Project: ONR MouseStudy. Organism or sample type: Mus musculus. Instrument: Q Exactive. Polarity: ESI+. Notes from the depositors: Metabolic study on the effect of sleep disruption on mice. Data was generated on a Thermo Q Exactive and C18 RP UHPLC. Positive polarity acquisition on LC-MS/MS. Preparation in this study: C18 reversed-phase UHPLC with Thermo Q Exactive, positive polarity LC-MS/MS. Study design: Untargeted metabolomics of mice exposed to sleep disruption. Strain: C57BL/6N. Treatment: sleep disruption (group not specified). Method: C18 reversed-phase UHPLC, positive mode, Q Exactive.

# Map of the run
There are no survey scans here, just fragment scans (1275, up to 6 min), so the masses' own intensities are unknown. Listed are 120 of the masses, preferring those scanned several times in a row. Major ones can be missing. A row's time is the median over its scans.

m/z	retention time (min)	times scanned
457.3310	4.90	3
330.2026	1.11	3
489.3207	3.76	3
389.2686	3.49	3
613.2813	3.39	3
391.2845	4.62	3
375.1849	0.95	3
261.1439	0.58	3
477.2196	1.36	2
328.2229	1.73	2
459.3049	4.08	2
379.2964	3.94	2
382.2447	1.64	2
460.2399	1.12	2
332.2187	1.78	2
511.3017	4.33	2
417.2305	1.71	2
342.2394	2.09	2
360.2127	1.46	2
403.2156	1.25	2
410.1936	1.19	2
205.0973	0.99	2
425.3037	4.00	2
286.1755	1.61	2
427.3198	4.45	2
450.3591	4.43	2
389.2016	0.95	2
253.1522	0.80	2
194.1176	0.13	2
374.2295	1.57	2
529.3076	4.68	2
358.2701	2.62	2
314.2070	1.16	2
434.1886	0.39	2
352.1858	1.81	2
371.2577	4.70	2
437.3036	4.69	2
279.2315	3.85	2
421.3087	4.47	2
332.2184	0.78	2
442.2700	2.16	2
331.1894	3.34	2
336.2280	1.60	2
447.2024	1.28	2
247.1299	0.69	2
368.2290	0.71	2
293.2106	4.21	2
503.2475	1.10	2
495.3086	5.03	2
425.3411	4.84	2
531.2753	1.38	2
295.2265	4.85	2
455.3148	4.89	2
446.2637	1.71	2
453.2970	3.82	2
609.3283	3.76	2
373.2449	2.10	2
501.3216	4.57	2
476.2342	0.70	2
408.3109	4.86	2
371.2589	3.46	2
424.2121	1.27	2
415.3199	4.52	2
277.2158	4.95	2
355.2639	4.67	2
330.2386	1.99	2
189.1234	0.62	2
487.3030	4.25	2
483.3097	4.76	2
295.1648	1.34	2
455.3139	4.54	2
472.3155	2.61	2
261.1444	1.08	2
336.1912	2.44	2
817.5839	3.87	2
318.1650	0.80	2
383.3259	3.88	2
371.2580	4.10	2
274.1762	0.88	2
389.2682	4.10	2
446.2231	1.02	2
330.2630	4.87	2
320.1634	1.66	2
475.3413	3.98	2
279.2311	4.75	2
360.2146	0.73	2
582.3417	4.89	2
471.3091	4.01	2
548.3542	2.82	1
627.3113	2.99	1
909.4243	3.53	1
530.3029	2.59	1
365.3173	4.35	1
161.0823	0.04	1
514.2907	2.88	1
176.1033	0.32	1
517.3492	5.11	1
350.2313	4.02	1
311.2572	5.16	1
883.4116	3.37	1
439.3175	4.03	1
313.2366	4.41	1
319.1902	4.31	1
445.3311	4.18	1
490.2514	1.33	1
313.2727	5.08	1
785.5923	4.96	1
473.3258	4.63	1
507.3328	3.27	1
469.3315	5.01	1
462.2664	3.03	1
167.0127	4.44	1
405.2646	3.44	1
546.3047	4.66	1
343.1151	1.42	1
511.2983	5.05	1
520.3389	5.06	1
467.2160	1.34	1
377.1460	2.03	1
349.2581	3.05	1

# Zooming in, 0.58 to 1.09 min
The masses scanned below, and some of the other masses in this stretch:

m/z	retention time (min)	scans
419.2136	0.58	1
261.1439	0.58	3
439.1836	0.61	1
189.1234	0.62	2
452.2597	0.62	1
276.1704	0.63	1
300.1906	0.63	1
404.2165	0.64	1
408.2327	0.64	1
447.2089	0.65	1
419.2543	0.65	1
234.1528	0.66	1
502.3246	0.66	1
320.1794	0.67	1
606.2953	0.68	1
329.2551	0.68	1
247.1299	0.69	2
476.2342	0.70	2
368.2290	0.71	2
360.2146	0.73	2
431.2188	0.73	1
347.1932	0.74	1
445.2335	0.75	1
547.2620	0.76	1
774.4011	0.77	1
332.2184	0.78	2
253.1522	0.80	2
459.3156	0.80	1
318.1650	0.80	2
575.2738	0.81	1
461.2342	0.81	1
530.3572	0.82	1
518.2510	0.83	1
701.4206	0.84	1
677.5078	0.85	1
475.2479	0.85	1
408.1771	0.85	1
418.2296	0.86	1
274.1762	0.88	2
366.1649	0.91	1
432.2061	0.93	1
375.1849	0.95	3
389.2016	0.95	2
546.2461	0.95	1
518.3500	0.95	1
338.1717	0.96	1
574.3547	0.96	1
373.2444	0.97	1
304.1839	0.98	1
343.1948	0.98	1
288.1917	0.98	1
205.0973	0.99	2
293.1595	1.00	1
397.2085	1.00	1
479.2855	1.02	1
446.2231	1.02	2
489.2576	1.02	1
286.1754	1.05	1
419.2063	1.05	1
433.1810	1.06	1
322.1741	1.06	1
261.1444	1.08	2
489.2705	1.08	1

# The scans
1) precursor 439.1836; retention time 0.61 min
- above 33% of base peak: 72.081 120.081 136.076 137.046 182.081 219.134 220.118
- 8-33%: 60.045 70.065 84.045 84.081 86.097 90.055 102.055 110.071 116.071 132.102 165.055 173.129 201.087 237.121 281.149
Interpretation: Best ion formula, uncertain: C19H27N4O8+. Confidence 0.56.
Possible structures for C19H26N4O8 [M+H]+ (probability): Glu-Gln-Tyr, NC(=O)CCC(NC(=O)C(N)CCC(=O)O)C(=O)NC(Cc1ccc(O)cc1)C(=O)O: 0.16; Gln-Glu-Tyr, NC(=O)CCC(N)C(=O)NC(CCC(=O)O)C(=O)NC(Cc1ccc(O)cc1)C(=O)O: 0.04; something else: 0.80
Assigned peaks: 60.045 = C2H6NO+; 70.065 = C4H8N+; 72.081 = C4H10N+; 84.045 = C4H6NO+; 84.081 = C5H10N+; 86.097 = C5H12N+; 90.055 = C3H8NO2+; 102.055 = C4H8NO2+; 110.071 = C5H8N3+; 116.071 = C5H10NO2+; 132.102 = C6H14NO2+; 136.076 = C8H10NO+; 137.046 = C5H5N4O+; 165.055 = C9H9O3+; 173.129 = C8H17N2O2+; 182.081 = C9H12NO3+; 201.087 = C8H13N2O4+; 219.134 = C9H19N2O4+; 220.118 = C9H18NO5+; 281.149 = C14H21N2O4+

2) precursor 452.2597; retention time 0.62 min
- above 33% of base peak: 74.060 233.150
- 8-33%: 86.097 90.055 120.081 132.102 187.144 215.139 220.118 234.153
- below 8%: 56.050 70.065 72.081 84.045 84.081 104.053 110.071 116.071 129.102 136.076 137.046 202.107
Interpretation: By mass alone: 90.055 C3H8NO2+, 86.097 C5H12N+, 84.081 C5H10N+, 74.060 C3H8NO+, 72.081 C4H10N+, 70.065 C4H8N+, 56.050 C3H6N+. Formula: undetermined. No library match.

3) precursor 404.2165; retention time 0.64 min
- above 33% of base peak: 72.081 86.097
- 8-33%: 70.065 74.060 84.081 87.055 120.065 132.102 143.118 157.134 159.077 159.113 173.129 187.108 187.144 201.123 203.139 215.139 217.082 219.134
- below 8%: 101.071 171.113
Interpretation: By mass alone: 157.134 C8H17N2O+, 101.071 C4H9N2O+, 87.055 C3H7N2O+, 86.097 C5H12N+, 84.081 C5H10N+, 74.060 C3H8NO+, 72.081 C4H10N+, 70.065 C4H8N+. Ranked ion formulas (unconfirmed): C21H30N3O5+, score 0.09. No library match.

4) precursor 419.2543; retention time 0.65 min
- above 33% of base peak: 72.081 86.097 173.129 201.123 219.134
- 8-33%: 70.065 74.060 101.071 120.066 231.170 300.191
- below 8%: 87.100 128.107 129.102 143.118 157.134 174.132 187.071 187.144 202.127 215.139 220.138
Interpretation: By mass alone: 101.071 C4H9N2O+, 86.097 C5H12N+, 74.060 C3H8NO+, 72.081 C4H10N+, 70.065 C4H8N+. Ranked ion formulas (unconfirmed): C23H35N2O5+, score 0.23. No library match.

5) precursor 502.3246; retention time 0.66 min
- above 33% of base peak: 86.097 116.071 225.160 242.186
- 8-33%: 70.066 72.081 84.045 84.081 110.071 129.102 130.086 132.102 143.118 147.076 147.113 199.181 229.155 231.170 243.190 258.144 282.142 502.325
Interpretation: By mass alone: 147.113 C6H15N2O2+, 147.076 C5H11N2O3+, 132.102 C6H14NO2+, 116.071 C5H10NO2+, 86.097 C5H12N+, 84.081 C5H10N+, 84.045 C4H6NO+, 72.081 C4H10N+, 70.066 C4H8N+. Formula: undetermined. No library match.

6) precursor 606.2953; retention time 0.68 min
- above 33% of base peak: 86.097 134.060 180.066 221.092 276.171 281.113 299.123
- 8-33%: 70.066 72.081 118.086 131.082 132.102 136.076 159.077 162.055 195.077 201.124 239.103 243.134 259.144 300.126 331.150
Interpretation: By mass alone: 159.077 C6H11N2O3+, 131.082 C5H11N2O2+, 118.086 C5H12NO2+, 86.097 C5H12N+, 72.081 C4H10N+, 70.066 C4H8N+. Formula: undetermined. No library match.

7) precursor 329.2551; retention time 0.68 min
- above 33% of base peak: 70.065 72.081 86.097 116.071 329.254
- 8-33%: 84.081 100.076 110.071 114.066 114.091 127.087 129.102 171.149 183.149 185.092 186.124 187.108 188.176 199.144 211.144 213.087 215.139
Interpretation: Best ion formula, uncertain: C16H33N4O3+. Confidence 0.50.
Assigned peaks: 70.065 = C4H8N+; 72.081 = C4H10N+; 84.081 = C5H10N+; 86.097 = C5H12N+; 100.076 = C5H10NO+; 110.071 = C5H8N3+; 114.066 = C4H8N3O+; 114.091 = C6H12NO+; 116.071 = C5H10NO2+; 127.087 = C6H11N2O+; 171.149 = C9H19N2O+; 183.149 = C10H19N2O+; 185.092 = C8H13N2O3+; 186.124 = C8H16N3O2+; 187.108 = C8H15N2O3+; 188.176 = C9H22N3O+; 199.144 = C10H19N2O2+; 211.144 = C11H19N2O2+; 215.139 = C10H19N2O3+; 329.254 = precursor

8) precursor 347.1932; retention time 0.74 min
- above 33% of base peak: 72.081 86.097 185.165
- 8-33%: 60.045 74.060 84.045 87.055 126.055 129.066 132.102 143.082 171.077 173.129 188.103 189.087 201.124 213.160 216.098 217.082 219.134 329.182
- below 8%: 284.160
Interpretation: Tentatively Ser-Gln-Ile, CCC(C)C(NC(=O)C(CCC(N)=O)NC(=O)C(N)CO)C(=O)O or a related isomer (C14H26N4O6, [M+H]+). Confidence 0.51.
Possible structures for C14H26N4O6 [M+H]+ (probability): Ser-Gln-Ile, CCC(C)C(NC(=O)C(CCC(N)=O)NC(=O)C(N)CO)C(=O)O: 0.12; Gln-Ser-Ile, CCC(C)C(NC(=O)C(CO)NC(=O)C(N)CCC(N)=O)C(=O)O: 0.05; Ser-Gln-Leu, CC(C)CC(NC(=O)C(CCC(N)=O)NC(=O)C(N)CO)C(=O)O: 0.04; Gln-Ser-Leu, CC(C)CC(NC(=O)C(CO)NC(=O)C(N)CCC(N)=O)C(=O)O: 0.03; something else: 0.76
Assigned peaks: 60.045 = C2H6NO+; 72.081 = C4H10N+; 74.060 = C3H8NO+; 84.045 = C4H6NO+; 86.097 = C5H12N+; 87.055 = C3H7N2O+; 126.055 = C6H8NO2+; 129.066 = C5H9N2O2+; 132.102 = C6H14NO2+; 143.082 = C6H11N2O2+; 171.077 = C7H11N2O3+; 173.129 = C8H17N2O2+; 185.165 = C10H21N2O+; 188.103 = C7H14N3O3+; 189.087 = C7H13N2O4+; 201.124 = C9H17N2O3+; 213.160 = C11H21N2O2+; 216.098 = C8H14N3O4+; 217.082 = C8H13N2O5+; 219.134 = C9H19N2O4+; 284.160 = C13H22N3O4+ (CH5NO2 lost); 329.182 = C14H25N4O5+ (H2O lost)

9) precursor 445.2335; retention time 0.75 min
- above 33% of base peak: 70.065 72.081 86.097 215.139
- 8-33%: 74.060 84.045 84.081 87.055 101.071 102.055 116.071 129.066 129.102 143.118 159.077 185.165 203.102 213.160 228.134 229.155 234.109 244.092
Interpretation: By mass alone: 159.077 C6H11N2O3+, 143.118 C7H15N2O+, 129.066 C5H9N2O2+, 116.071 C5H10NO2+, 102.055 C4H8NO2+, 101.071 C4H9N2O+, 87.055 C3H7N2O+, 86.097 C5H12N+, 84.081 C5H10N+, 84.045 C4H6NO+, 74.060 C3H8NO+, 72.081 C4H10N+, 70.065 C4H8N+. Ranked ion formulas (unconfirmed): C24H33N2O6+, score 0.35. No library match.

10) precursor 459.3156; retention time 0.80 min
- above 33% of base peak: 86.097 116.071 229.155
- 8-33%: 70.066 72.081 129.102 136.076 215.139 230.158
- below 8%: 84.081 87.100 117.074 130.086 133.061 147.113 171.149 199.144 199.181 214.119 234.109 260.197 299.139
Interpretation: By mass alone: 147.113 C6H15N2O2+, 136.076 C8H10NO+, 116.071 C5H10NO2+, 86.097 C5H12N+, 72.081 C4H10N+, 70.066 C4H8N+. Formula: undetermined. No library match.

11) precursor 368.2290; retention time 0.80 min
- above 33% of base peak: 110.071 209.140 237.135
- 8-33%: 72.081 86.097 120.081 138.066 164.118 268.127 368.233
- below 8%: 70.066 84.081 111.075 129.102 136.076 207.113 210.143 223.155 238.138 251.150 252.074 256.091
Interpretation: Likely formula C17H29N5O4 ([M+H]+, ion C17H30N5O4+). Confidence 0.99.
Possible structures for C17H29N5O4 [M+H]+ (probability): CCC(C)C(NC(=O)C(NC(=O)C(N)Cc1cnc[nH]1)C(C)C)C(=O)O: 0.17; CC(C)CC(NC(=O)C(NC(=O)C(N)Cc1cnc[nH]1)C(C)C)C(=O)O: 0.06; something else: 0.77
Assigned peaks: 70.066 = C4H8N+; 72.081 = C4H10N+; 84.081 = C5H10N+; 86.097 = C5H12N+; 110.071 = C5H8N3+; 136.076 = C8H10NO+; 138.066 = C6H8N3O+; 164.118 = C9H14N3+; 207.113 = C11H15N2O2+; 209.140 = C10H17N4O+; 223.155 = C11H19N4O+; 237.135 = C11H17N4O2+; 251.150 = C12H19N4O2+; 368.233 = precursor

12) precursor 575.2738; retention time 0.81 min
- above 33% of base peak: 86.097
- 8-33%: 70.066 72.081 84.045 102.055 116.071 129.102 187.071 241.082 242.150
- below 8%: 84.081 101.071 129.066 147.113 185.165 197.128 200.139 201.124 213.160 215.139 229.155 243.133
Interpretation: By mass alone: 147.113 C6H15N2O2+, 116.071 C5H10NO2+, 102.055 C4H8NO2+, 101.071 C4H9N2O+, 86.097 C5H12N+, 84.081 C5H10N+, 84.045 C4H6NO+, 72.081 C4H10N+, 70.066 C4H8N+. Formula: undetermined. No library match.

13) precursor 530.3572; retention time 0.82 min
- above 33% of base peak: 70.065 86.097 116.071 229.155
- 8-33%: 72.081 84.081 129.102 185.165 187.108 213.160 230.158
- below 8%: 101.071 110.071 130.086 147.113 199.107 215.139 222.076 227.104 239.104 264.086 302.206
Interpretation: By mass alone: 116.071 C5H10NO2+, 101.071 C4H9N2O+, 86.097 C5H12N+, 84.081 C5H10N+, 72.081 C4H10N+, 70.065 C4H8N+. Ranked ion formulas (unconfirmed): C30H48N3O5+, score 0.11. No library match.

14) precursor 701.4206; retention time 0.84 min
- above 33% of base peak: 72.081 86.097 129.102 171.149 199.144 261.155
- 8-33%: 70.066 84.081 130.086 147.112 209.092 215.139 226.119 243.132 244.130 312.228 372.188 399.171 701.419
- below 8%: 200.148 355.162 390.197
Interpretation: By mass alone: 171.149 C9H19N2O+, 147.112 C6H15N2O2+, 86.097 C5H12N+, 84.081 C5H10N+, 72.081 C4H10N+, 70.066 C4H8N+. Formula: undetermined. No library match.

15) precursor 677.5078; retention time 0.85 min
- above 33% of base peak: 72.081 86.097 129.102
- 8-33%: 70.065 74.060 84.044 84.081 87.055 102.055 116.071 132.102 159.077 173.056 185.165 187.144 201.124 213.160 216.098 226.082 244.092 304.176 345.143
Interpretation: By mass alone: 116.071 C5H10NO2+, 102.055 C4H8NO2+, 87.055 C3H7N2O+, 86.097 C5H12N+, 84.081 C5H10N+, 84.044 C4H6NO+, 74.060 C3H8NO+, 72.081 C4H10N+, 70.065 C4H8N+. Ranked ion formulas (unconfirmed): C39H69N2O7+, score 0.19. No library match.

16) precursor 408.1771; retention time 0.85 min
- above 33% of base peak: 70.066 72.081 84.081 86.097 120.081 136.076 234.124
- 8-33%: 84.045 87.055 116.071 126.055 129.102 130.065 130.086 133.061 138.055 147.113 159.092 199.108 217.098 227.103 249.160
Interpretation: By mass alone: 159.092 C10H11N2+, 147.113 C6H15N2O2+, 130.065 C9H8N+, 116.071 C5H10NO2+, 87.055 C3H7N2O+, 86.097 C5H12N+, 84.081 C5H10N+, 84.045 C4H6NO+, 72.081 C4H10N+, 70.066 C4H8N+. Ranked ion formulas (unconfirmed): C19H26N3O7+, score 0.20. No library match.

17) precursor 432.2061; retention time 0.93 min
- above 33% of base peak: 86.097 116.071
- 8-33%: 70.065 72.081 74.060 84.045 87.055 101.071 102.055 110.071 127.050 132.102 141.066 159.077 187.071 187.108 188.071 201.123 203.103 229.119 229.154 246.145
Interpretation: Best ion formula, uncertain: C17H30N5O8+. This scan alone may not settle the call. Confidence 0.69.
Assigned peaks: 70.065 = C4H8N+; 72.081 = C4H10N+; 74.060 = C3H8NO+; 84.045 = C4H6NO+; 86.097 = C5H12N+; 87.055 = C3H7N2O+; 101.071 = C4H9N2O+; 102.055 = C4H8NO2+; 110.071 = C5H8N3+; 116.071 = C5H10NO2+; 127.050 = C5H7N2O2+; 132.102 = C6H14NO2+; 141.066 = C6H9N2O2+; 159.077 = C6H11N2O3+; 187.071 = C7H11N2O4+; 187.108 = C8H15N2O3+; 188.071 = C11H10NO2+; 201.123 = C9H17N2O3+; 203.103 = C8H15N2O4+; 229.119 = C10H17N2O4+; 229.154 = C11H21N2O3+; 246.145 = C10H20N3O4+

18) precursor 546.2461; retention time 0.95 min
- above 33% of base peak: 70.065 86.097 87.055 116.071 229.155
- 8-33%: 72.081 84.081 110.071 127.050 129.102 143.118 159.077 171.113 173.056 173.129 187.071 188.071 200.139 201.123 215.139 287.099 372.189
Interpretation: By mass alone: 127.050 C5H7N2O2+, 116.071 C5H10NO2+, 87.055 C3H7N2O+, 86.097 C5H12N+, 84.081 C5H10N+, 72.081 C4H10N+, 70.065 C4H8N+. Formula: undetermined. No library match.

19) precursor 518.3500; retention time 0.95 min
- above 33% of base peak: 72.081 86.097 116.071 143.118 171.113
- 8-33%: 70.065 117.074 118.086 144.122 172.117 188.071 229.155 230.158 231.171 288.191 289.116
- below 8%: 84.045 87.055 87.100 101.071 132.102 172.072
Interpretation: By mass alone: 118.086 C5H12NO2+, 116.071 C5H10NO2+, 101.071 C4H9N2O+, 87.055 C3H7N2O+, 86.097 C5H12N+, 84.045 C4H6NO+, 72.081 C4H10N+, 70.065 C4H8N+. Formula: undetermined. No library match.

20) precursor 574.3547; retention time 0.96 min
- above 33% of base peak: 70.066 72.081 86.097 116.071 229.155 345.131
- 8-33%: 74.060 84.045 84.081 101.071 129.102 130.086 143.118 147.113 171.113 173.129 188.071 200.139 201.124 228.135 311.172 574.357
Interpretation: Likely formula C25H47N7O8 ([M+H]+, ion C25H48N7O8+). This scan alone may not settle the call. Confidence 0.89.
Assigned peaks: 70.066 = C4H8N+; 72.081 = C4H10N+; 74.060 = C3H8NO+; 84.045 = C4H6NO+; 84.081 = C5H10N+; 86.097 = C5H12N+; 101.071 = C4H9N2O+; 116.071 = C5H10NO2+; 130.086 = C6H12NO2+; 143.118 = C7H15N2O+; 147.113 = C6H15N2O2+; 171.113 = C8H15N2O2+; 173.129 = C8H17N2O2+; 188.071 = C11H10NO2+; 200.139 = C9H18N3O2+; 201.124 = C9H17N2O3+; 228.135 = C10H18N3O3+; 229.155 = C11H21N2O3+; 345.131 = C14H21N2O8+; 574.357 = precursor

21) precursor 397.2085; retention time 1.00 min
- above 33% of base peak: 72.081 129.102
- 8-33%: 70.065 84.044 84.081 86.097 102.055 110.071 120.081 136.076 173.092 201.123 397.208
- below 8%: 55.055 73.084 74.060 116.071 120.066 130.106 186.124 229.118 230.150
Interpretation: Best ion formula, uncertain: C18H29N4O6+. This spectrum alone may not be enough to confirm it. Confidence 0.67.
Possible structures for C18H28N4O6 [M+H]+ (probability): CC(C)CC(NC(=O)CNC(=O)C1CCC(=O)N1)C(=O)N1CCCC1C(=O)O (in silico): 0.09; CCC(C)C(NC(=O)CNC(=O)C1CCC(=O)N1)C(=O)N1CCCC1C(=O)O (in silico): 0.04; something else: 0.87
Assigned peaks: 55.055 = C4H7+; 70.065 = C4H8N+; 72.081 = C4H10N+; 74.060 = C3H8NO+; 84.044 = C4H6NO+; 84.081 = C5H10N+; 86.097 = C5H12N+; 102.055 = C4H8NO2+; 110.071 = C5H8N3+; 116.071 = C5H10NO2+; 136.076 = C8H10NO+; 173.092 = C7H13N2O3+; 186.124 = C8H16N3O2+; 201.123 = C9H17N2O3+; 229.118 = C10H17N2O4+; 230.150 = C10H20N3O3+; 397.208 = precursor

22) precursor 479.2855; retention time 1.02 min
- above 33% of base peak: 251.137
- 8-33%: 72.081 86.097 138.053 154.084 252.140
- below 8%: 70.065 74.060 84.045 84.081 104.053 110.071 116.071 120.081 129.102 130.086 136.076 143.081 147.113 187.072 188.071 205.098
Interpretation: Best ion formula, uncertain: C22H40N4NaO6+. This scan alone may not settle the call. Confidence 0.89.
Assigned peaks: 70.065 = C4H8N+; 72.081 = C4H10N+; 84.081 = C5H10N+; 86.097 = C5H12N+; 136.076 = C8H10NO+; 138.053 = C5H9NNaO2+; 147.113 = C6H15N2O2+; 154.084 = C6H13NNaO2+; 188.071 = C11H10NO2+; 251.137 = C11H20N2NaO3+

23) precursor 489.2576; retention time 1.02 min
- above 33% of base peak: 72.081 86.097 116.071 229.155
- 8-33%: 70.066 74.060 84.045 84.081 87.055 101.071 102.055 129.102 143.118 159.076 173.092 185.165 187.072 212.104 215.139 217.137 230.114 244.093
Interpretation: By mass alone: 159.076 C6H11N2O3+, 116.071 C5H10NO2+, 102.055 C4H8NO2+, 101.071 C4H9N2O+, 87.055 C3H7N2O+, 86.097 C5H12N+, 84.081 C5H10N+, 84.045 C4H6NO+, 74.060 C3H8NO+, 72.081 C4H10N+, 70.066 C4H8N+. Ranked ion formulas (unconfirmed): C26H37N2O7+, score 0.09. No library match.

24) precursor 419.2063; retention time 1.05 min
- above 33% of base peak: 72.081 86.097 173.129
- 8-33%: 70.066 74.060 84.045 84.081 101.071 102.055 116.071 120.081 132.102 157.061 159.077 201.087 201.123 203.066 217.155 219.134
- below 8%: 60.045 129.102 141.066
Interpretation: By mass alone: 141.066 C6H9N2O2+, 116.071 C5H10NO2+, 102.055 C4H8NO2+, 101.071 C4H9N2O+, 86.097 C5H12N+, 84.081 C5H10N+, 84.045 C4H6NO+, 74.060 C3H8NO+, 72.081 C4H10N+, 70.066 C4H8N+, 60.045 C2H6NO+. Formula: undetermined. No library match.

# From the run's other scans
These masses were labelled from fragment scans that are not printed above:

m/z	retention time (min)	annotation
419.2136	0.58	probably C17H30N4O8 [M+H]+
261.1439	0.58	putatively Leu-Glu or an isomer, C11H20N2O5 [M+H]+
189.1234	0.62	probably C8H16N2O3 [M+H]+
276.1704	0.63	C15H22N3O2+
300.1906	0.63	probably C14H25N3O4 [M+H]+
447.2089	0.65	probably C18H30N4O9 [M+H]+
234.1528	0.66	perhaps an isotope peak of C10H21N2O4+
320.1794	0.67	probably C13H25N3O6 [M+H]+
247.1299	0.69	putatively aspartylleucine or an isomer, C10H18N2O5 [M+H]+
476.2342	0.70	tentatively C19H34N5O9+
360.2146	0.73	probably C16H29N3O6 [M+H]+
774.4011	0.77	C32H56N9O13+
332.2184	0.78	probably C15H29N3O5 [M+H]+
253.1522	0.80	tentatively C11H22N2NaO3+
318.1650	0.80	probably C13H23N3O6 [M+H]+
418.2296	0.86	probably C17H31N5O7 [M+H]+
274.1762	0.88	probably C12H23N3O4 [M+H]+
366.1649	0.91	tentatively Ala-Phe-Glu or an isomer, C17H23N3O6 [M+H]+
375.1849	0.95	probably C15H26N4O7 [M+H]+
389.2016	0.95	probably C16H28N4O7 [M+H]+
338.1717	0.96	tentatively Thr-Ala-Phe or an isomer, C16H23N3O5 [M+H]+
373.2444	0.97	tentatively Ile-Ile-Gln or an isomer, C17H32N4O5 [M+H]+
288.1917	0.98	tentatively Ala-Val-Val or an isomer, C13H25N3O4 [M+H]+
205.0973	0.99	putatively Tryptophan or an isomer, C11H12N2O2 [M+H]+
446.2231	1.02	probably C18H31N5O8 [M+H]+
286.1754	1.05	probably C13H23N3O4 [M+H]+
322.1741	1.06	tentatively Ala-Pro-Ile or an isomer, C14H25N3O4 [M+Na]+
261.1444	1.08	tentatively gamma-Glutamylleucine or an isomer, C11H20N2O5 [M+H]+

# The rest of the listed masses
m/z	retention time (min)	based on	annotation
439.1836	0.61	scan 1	tentatively C19H27N4O8+
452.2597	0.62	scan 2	no label
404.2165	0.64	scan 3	no label
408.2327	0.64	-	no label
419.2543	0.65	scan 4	no label
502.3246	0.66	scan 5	no label
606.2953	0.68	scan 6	no label
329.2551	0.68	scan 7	tentatively C16H33N4O3+
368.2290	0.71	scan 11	probably C17H29N5O4 [M+H]+
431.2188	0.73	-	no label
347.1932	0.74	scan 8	tentatively Ser-Gln-Ile or an isomer, C14H26N4O6 [M+H]+
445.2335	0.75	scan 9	no label
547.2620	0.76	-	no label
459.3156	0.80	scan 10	no label
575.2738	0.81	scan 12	no label
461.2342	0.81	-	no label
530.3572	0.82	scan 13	no label
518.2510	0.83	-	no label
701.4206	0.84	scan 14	no label
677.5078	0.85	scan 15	no label
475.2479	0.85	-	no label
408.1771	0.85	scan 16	no label
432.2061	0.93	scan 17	tentatively C17H30N5O8+
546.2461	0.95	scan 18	no label
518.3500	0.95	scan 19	no label
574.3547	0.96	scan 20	probably C25H47N7O8 [M+H]+
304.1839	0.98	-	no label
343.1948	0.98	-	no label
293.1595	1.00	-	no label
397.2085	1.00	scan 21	tentatively C18H29N4O6+
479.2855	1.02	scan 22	tentatively C22H40N4NaO6+
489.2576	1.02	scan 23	no label
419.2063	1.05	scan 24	no label
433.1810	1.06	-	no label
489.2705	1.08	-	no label